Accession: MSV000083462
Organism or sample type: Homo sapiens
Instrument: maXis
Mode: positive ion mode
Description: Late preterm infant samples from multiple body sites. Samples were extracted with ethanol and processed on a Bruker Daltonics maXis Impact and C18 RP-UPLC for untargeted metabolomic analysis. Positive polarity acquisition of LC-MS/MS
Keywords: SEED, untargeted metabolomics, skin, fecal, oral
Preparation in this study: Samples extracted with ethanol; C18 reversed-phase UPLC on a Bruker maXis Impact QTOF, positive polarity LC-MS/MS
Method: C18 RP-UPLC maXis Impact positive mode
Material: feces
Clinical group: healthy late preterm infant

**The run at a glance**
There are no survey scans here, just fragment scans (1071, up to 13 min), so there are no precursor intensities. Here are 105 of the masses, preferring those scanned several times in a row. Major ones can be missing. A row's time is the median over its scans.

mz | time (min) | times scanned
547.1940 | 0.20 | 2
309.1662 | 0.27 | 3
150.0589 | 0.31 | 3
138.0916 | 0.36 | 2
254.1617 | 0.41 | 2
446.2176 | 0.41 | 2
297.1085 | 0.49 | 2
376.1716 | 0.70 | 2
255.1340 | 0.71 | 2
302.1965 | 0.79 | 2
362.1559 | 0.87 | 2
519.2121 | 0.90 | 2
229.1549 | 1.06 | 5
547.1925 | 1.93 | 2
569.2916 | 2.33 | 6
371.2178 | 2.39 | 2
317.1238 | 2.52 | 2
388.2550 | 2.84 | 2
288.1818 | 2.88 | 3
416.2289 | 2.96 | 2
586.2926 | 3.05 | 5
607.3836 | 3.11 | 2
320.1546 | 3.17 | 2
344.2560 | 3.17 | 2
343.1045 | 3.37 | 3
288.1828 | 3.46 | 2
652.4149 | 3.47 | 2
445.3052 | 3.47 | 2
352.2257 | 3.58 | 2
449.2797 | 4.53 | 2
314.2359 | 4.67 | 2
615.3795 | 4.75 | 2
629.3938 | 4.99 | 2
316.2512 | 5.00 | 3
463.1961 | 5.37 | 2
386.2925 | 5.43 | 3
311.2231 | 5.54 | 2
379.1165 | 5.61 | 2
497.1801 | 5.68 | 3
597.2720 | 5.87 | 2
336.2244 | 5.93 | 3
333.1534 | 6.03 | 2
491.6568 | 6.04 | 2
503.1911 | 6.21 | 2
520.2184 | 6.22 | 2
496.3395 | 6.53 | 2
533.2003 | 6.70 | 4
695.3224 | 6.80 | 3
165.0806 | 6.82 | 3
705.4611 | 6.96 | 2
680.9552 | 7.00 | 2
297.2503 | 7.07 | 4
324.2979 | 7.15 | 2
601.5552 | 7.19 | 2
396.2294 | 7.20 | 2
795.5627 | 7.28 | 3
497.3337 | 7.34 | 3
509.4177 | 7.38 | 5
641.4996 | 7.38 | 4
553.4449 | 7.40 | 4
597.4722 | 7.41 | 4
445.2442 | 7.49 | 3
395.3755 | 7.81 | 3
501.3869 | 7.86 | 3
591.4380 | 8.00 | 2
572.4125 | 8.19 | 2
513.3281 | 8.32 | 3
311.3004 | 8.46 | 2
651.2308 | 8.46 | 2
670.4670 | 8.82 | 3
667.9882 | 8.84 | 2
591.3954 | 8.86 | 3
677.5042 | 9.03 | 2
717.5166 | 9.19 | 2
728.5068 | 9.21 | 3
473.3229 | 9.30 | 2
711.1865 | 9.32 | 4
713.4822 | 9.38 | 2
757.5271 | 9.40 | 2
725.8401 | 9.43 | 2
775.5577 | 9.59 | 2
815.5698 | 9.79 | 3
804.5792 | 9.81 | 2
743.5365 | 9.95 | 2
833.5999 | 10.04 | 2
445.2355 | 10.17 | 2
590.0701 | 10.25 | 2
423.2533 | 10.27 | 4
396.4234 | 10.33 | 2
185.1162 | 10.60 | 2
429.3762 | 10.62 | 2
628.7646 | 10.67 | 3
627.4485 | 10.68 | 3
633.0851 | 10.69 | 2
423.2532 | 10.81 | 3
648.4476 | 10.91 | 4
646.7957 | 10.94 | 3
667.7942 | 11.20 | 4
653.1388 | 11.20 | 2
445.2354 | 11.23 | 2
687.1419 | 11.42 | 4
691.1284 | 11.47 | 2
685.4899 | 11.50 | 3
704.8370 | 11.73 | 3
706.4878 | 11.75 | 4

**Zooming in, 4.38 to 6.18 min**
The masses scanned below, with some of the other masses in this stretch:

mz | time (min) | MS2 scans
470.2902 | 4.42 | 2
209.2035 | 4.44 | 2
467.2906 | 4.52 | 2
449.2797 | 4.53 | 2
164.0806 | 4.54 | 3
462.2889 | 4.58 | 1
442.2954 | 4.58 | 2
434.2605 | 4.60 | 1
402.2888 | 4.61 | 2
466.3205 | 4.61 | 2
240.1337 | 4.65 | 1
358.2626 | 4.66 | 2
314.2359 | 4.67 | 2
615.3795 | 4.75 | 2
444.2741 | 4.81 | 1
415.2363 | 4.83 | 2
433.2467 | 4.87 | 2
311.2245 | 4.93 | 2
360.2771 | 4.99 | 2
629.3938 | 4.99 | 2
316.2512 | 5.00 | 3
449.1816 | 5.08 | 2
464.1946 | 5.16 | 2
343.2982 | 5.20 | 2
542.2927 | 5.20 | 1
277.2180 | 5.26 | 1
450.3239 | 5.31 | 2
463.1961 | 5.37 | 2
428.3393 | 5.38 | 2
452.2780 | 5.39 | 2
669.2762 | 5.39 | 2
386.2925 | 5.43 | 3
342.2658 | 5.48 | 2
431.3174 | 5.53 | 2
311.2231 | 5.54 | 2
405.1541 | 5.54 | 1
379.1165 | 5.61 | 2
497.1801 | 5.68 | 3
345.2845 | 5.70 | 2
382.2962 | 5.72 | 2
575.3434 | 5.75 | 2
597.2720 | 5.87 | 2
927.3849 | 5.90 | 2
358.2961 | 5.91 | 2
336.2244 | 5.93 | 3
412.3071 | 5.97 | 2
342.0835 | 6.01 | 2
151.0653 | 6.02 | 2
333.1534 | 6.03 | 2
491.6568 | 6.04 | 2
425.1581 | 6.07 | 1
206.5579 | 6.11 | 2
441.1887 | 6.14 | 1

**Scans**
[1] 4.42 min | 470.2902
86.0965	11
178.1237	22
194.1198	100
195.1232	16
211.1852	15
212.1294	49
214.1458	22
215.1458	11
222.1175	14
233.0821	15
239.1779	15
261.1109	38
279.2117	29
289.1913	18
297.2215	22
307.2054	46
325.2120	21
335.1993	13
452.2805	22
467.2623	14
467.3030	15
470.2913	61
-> Neutral losses: H2O to 452.2805. Formula candidates: C21H45NO8P+ 0.60. Top candidate: [M+H]+ of C21H44NO8P. Assuming C21H45NO8P+: fragment formulas: 452.2805 C21H43NO7P+, 335.1993 C16H32O5P+, 325.2120 C15H34O5P+, 307.2054 C15H32O4P+, 297.2215 C14H34O4P+, 289.1913 C15H30O3P+, 279.2117 C14H32O3P+, 261.1109 C8H22O7P+, 233.0821 C13H13O4+, 214.1458 C11H20NO3+, 212.1294 C11H18NO3+, 194.1198 C11H16NO2+, 178.1237 C11H16NO+, 86.0965 C5H12N+. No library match.

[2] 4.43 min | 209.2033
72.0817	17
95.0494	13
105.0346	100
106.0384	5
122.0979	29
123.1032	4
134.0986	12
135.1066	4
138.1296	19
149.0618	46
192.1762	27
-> Composition C13H25N2+; not identified further. This scan alone may not settle the call. Some main peaks are unassigned, so the spectrum may be mixed.

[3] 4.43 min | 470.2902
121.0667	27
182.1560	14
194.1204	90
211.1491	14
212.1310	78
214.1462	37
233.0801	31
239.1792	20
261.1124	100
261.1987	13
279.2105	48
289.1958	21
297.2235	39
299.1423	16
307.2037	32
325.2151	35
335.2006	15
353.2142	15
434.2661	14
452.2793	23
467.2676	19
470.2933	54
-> Best ion formula, uncertain: C26H41NNaO5+. Another ion of the same compound would help confirm this.
Assigned peaks: m/z 182.1560 C11H20NO+; m/z 211.1491 C16H19+; m/z 214.1462 C11H20NO3+; m/z 297.2235 C21H29O+; m/z 307.2037 C20H28NaO+; m/z 353.2142 C23H29O3+; m/z 452.2793 C26H39NNaO4+ (H2O lost)

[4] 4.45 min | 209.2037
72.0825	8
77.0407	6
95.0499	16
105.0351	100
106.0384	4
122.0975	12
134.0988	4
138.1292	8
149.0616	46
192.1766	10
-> Composition C13H25N2+; not identified further. This scan alone may not settle the call. Some main peaks are unassigned, so the spectrum may be mixed.

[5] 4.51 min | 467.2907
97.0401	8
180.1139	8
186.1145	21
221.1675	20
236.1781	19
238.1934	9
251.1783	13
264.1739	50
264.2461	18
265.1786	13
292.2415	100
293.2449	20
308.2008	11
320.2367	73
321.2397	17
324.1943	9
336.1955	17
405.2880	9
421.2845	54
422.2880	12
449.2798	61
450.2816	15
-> Best ion formula, uncertain: C23H39N4O6+.
Assigned peaks: m/z 97.0401 C4H5N2O+; m/z 180.1139 C9H14N3O+; m/z 186.1145 C9H16NO3+; m/z 221.1675 C13H21N2O+; m/z 264.1739 C14H22N3O2+; m/z 264.2461 C16H30N3+; m/z 292.2415 C17H30N3O+; m/z 308.2008 C21H26NO+; m/z 320.2367 C18H30N3O2+; m/z 405.2880 C22H37N4O3+ (CH2O3 lost); m/z 421.2845 C22H37N4O4+ (CH2O2 lost); m/z 449.2798 C23H37N4O5+ (H2O lost)

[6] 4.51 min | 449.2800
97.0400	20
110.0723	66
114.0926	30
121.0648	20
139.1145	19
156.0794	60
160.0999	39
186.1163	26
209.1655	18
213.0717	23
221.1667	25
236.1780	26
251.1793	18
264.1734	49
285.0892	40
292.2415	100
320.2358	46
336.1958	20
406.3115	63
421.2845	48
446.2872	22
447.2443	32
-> Best ion formula, uncertain: C23H37N4O5+. This scan alone may not settle the call.
Assigned peaks: m/z 97.0400 C4H5N2O+; m/z 110.0723 C5H8N3+; m/z 114.0926 C6H12NO+; m/z 121.0648 C8H9O+; m/z 156.0794 C11H10N+; m/z 209.1655 C12H21N2O+; m/z 213.0717 C17H9+; m/z 221.1667 C13H21N2O+; m/z 251.1793 C19H23+; m/z 264.1734 C14H22N3O2+; m/z 292.2415 C17H30N3O+; m/z 320.2358 C18H30N3O2+; m/z 421.2845 C22H37N4O4+ (CO lost)

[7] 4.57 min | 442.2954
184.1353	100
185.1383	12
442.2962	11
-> Best ion formula, uncertain: C22H40N3O6+. Likely class: Carboxylic acids and derivatives.
Assigned peaks: m/z 184.1353 C10H18NO2+; m/z 442.2962 C22H40N3O6+ precursor

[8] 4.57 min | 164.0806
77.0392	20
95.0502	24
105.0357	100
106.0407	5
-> Best ion formula, uncertain: C10H11O2+. What was isolated is the M+1 isotope of that ion.

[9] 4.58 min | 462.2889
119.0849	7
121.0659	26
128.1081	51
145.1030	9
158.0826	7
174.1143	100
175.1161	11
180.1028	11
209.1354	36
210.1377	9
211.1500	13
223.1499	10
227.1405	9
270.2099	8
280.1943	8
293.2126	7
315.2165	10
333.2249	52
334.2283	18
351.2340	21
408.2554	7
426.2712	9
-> Likely formula C26H39NO6 ([M+H]+, ion C26H40NO6+). Likely class: Steroids and steroid derivatives. This scan alone may not settle the call.
Assigned peaks: m/z 119.0849 C9H11+; m/z 121.0659 C8H9O+; m/z 128.1081 C7H14NO+; m/z 145.1030 C11H13+; m/z 158.0826 C7H12NO3+; m/z 174.1143 C8H16NO3+; m/z 180.1028 C10H14NO2+; m/z 211.1500 C16H19+; m/z 223.1499 C17H19+; m/z 293.2126 C18H29O3+; m/z 315.2165 C17H31O5+; m/z 351.2340 C24H31O2+; m/z 408.2554 C26H34NO3+ (3 H2O lost)

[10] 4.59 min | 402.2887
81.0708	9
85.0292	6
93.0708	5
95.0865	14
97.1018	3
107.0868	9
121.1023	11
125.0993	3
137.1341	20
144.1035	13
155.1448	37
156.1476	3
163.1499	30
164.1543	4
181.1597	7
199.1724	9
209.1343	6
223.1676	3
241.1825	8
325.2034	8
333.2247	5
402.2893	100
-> Likely formula C21H39NO6 ([M+H]+, ion C21H40NO6+).
Assigned peaks: m/z 81.0708 C6H9+; m/z 85.0292 C4H5O2+; m/z 93.0708 C7H9+; m/z 95.0865 C7H11+; m/z 97.1018 C7H13+; m/z 107.0868 C8H11+; m/z 121.1023 C9H13+; m/z 137.1341 C10H17+; m/z 144.1035 C7H14NO2+; m/z 155.1448 C10H19O+; m/z 163.1499 C12H19+; m/z 181.1597 C12H21O+; m/z 209.1343 C16H17+; m/z 223.1676 C14H23O2+; m/z 241.1825 C14H25O3+; m/z 325.2034 C18H29O5+; m/z 333.2247 C17H33O6+ (C4H7N lost); m/z 402.2893 C21H40NO6+ precursor

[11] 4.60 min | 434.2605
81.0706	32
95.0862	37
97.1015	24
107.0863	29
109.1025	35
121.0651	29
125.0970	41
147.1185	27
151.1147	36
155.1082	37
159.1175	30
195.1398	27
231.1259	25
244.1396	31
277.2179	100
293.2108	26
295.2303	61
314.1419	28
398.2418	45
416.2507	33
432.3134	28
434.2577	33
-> Likely formula C21H39NO6S ([M+H]+, ion C21H40NO6S+). This scan alone may not settle the call.
Assigned peaks: m/z 81.0706 C6H9+; m/z 95.0862 C7H11+; m/z 97.1015 C7H13+; m/z 107.0863 C8H11+; m/z 109.1025 C8H13+; m/z 121.0651 C8H9O+; m/z 125.0970 C8H13O+; m/z 147.1185 C11H15+; m/z 155.1082 C9H15O2+; m/z 159.1175 C12H15+; m/z 195.1398 C12H19O2+; m/z 244.1396 C12H22NO2S+; m/z 293.2108 C18H29O3+; m/z 295.2303 C18H31O3+; m/z 416.2507 C21H38NO5S+ (H2O lost); m/z 434.2577 C21H40NO6S+ precursor

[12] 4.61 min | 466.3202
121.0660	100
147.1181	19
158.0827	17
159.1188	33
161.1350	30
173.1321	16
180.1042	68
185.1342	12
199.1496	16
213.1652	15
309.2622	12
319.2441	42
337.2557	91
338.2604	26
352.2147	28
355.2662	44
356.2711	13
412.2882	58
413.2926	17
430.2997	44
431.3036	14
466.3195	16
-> Tentatively glycohyocholic acid, CC(CCC(=O)NCC(=O)O)C1CCC2C3C(O)C(O)C4CC(O)CCC4(C)C3CCC12C (C26H43NO6, [M+H]+). Likely class: Steroids and steroid derivatives. This scan alone may not settle the call.
Chance of each structure for C26H43NO6 [M+H]+: glycohyocholic acid, CC(CCC(=O)NCC(=O)O)C1CCC2C3C(O)C(O)C4CC(O)CCC4(C)C3CCC12C 0.51; CC(CCC(=O)NCC(=O)O)C1CCC2C3(O)CCC4CC(O)CCC4(C)C3CC(O)C12C 0.06; CC(CCC(=O)NCC(=O)O)C1CCC2C3CC(O)C4(O)CC(O)CCC4(C)C3CCC12C 0.05; something else 0.38
Assigned peaks: m/z 121.0660 C8H9O+; m/z 147.1181 C11H15+; m/z 158.0827 C7H12NO3+; m/z 173.1321 C13H17+; m/z 185.1342 C14H17+; m/z 199.1496 C15H19+; m/z 213.1652 C16H21+; m/z 319.2441 C24H31+; m/z 352.2147 C19H30NO5+; m/z 355.2662 C24H35O2+; m/z 412.2882 C26H38NO3+ (3 H2O lost); m/z 430.2997 C26H40NO4+ (2 H2O lost); m/z 466.3195 C26H44NO6+ precursor

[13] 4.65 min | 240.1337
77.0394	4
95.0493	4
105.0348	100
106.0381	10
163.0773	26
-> Best ion formula, uncertain: C13H19O4+. What was isolated is the M+1 isotope of that ion.

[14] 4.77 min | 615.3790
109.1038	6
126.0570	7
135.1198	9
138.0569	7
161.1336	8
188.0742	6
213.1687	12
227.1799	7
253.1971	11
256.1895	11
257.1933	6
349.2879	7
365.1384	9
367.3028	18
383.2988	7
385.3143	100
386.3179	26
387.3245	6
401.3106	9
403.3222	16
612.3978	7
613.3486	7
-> Likely formula C32H54O11 ([M+H]+, ion C32H55O11+). Likely class: Steroids and steroid derivatives. This scan alone may not settle the call.
Assigned peaks: m/z 161.1336 C12H17+; m/z 227.1799 C17H23+; m/z 253.1971 C19H25+; m/z 385.3143 C26H41O2+; m/z 387.3245 C26H43O2+; m/z 403.3222 C26H43O3+

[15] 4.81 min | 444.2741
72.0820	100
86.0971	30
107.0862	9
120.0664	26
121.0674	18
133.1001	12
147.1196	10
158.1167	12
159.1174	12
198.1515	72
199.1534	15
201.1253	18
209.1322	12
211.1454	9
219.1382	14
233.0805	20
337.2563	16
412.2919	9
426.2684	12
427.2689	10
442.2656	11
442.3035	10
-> Composition C26H38NO5+; not identified further. Likely class: Steroids and steroid derivatives. This scan alone may not settle the call.
Assigned peaks: m/z 72.0820 C4H10N+; m/z 86.0971 C5H12N+; m/z 107.0862 C8H11+; m/z 120.0664 C4H10NO3+; m/z 133.1001 C10H13+; m/z 158.1167 C8H16NO2+; m/z 159.1174 C12H15+; m/z 209.1322 C16H17+; m/z 219.1382 C14H19O2+; m/z 233.0805 C13H13O4+; m/z 337.2563 C24H33O+; m/z 426.2684 C26H36NO4+ (H2O lost)

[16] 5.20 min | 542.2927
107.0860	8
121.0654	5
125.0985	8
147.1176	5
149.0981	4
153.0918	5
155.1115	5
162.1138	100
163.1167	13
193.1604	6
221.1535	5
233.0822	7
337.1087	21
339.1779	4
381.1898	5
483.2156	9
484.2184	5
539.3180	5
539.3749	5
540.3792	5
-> Fragments with one fitting formula: 147.1176 C11H15+, 107.0860 C8H11+. No formula scored well. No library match.

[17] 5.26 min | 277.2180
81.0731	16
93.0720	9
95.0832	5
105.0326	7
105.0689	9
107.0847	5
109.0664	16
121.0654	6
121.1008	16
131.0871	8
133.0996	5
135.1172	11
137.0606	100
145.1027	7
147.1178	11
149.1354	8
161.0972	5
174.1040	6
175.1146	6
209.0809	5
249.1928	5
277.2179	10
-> Best ion formula, uncertain: C18H29O2+.
Assigned peaks: m/z 105.0326 C7H5O+; m/z 105.0689 C8H9+; m/z 107.0847 C8H11+; m/z 109.0664 C7H9O+; m/z 121.0654 C8H9O+; m/z 121.1008 C9H13+; m/z 131.0871 C10H11+; m/z 133.0996 C10H13+; m/z 135.1172 C10H15+; m/z 137.0606 C8H9O2+; m/z 145.1027 C11H13+; m/z 147.1178 C11H15+; m/z 161.0972 C11H13O+; m/z 277.2179 C18H29O2+ precursor

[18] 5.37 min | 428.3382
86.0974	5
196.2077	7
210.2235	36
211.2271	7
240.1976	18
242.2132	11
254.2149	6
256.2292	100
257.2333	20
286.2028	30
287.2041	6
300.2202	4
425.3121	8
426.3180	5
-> Best ion formula, uncertain: C24H46NO5+. This scan alone may not settle the call.
Assigned peaks: m/z 86.0974 C5H12N+; m/z 196.2077 C13H26N+; m/z 210.2235 C14H28N+; m/z 240.1976 C14H26NO2+; m/z 242.2132 C14H28NO2+; m/z 256.2292 C15H30NO2+; m/z 286.2028 C15H28NO4+; m/z 300.2202 C16H30NO4+

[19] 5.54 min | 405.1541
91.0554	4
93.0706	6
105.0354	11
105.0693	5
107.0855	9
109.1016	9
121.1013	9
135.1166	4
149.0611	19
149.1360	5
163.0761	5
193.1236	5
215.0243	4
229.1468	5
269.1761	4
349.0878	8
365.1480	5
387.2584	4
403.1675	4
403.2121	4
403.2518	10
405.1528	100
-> Fragments with one fitting formula: 109.1016 C8H13+, 93.0706 C7H9+. No formula scored well. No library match.

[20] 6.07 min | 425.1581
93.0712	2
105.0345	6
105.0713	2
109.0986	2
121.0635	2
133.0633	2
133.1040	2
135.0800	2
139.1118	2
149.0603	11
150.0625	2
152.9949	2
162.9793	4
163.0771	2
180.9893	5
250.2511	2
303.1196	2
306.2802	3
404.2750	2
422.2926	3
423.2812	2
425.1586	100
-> Best ion formula, uncertain: C22H26NaO7+.
Assigned peaks: m/z 93.0712 C7H9+; m/z 105.0345 C7H5O+; m/z 105.0713 C8H9+; m/z 139.1118 C9H15O+; m/z 149.0603 C9H9O2+; m/z 163.0771 C10H11O2+; m/z 303.1196 C15H20NaO5+; m/z 425.1586 C22H26NaO7+ precursor

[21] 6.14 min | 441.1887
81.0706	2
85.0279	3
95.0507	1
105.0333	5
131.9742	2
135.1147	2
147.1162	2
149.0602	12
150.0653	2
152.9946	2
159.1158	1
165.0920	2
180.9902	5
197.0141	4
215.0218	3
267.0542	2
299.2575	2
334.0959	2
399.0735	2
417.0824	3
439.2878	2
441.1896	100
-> Fragments with one fitting formula: 95.0507 C6H7O+, 81.0706 C6H9+. No formula scored well. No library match.

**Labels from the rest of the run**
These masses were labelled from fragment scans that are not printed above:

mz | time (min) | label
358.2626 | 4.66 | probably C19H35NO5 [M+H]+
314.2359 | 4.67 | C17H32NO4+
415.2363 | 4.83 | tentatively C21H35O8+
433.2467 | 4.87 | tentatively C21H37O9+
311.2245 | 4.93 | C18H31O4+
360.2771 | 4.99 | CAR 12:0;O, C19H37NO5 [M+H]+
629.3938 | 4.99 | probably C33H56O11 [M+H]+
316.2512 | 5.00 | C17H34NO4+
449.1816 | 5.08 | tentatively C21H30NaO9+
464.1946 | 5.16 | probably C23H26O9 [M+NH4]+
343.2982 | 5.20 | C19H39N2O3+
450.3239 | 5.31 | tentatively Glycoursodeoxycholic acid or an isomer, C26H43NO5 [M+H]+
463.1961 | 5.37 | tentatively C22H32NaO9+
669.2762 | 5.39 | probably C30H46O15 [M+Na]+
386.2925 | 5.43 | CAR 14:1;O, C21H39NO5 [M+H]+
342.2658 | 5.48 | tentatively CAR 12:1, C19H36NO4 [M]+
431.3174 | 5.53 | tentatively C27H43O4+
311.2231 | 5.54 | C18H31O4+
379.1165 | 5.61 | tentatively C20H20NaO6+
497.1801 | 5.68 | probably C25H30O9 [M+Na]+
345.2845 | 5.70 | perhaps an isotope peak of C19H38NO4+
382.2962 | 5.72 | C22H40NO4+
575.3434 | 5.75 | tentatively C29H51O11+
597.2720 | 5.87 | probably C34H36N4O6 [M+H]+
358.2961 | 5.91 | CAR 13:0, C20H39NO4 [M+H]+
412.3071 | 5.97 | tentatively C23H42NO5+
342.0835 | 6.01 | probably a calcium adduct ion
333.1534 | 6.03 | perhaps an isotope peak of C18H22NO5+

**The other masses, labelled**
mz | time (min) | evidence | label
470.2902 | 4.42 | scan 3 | tentatively C26H41NNaO5+
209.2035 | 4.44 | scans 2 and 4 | probably C13H25N2+ (the spectrum may be mixed)
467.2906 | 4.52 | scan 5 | tentatively C23H39N4O6+
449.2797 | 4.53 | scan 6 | tentatively C23H37N4O5+
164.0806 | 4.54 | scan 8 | perhaps an isotope peak of C10H11O2+
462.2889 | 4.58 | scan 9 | probably C26H39NO6 [M+H]+
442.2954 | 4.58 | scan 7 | tentatively C22H40N3O6+
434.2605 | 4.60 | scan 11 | probably C21H39NO6S [M+H]+
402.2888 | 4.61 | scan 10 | probably C21H39NO6 [M+H]+
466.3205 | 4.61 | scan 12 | tentatively glycohyocholic acid, C26H43NO6 [M+H]+
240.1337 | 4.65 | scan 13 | perhaps an isotope peak of C13H19O4+
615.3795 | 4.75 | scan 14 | probably C32H54O11 [M+H]+
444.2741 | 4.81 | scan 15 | probably C26H38NO5+
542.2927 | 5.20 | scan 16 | no label
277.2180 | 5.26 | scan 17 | tentatively C18H29O2+
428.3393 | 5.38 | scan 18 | tentatively C24H46NO5+
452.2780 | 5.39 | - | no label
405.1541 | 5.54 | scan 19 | no label
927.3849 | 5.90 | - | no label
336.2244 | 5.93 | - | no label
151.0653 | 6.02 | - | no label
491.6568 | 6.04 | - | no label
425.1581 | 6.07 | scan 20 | tentatively C22H26NaO7+
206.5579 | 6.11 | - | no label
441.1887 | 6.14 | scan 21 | no label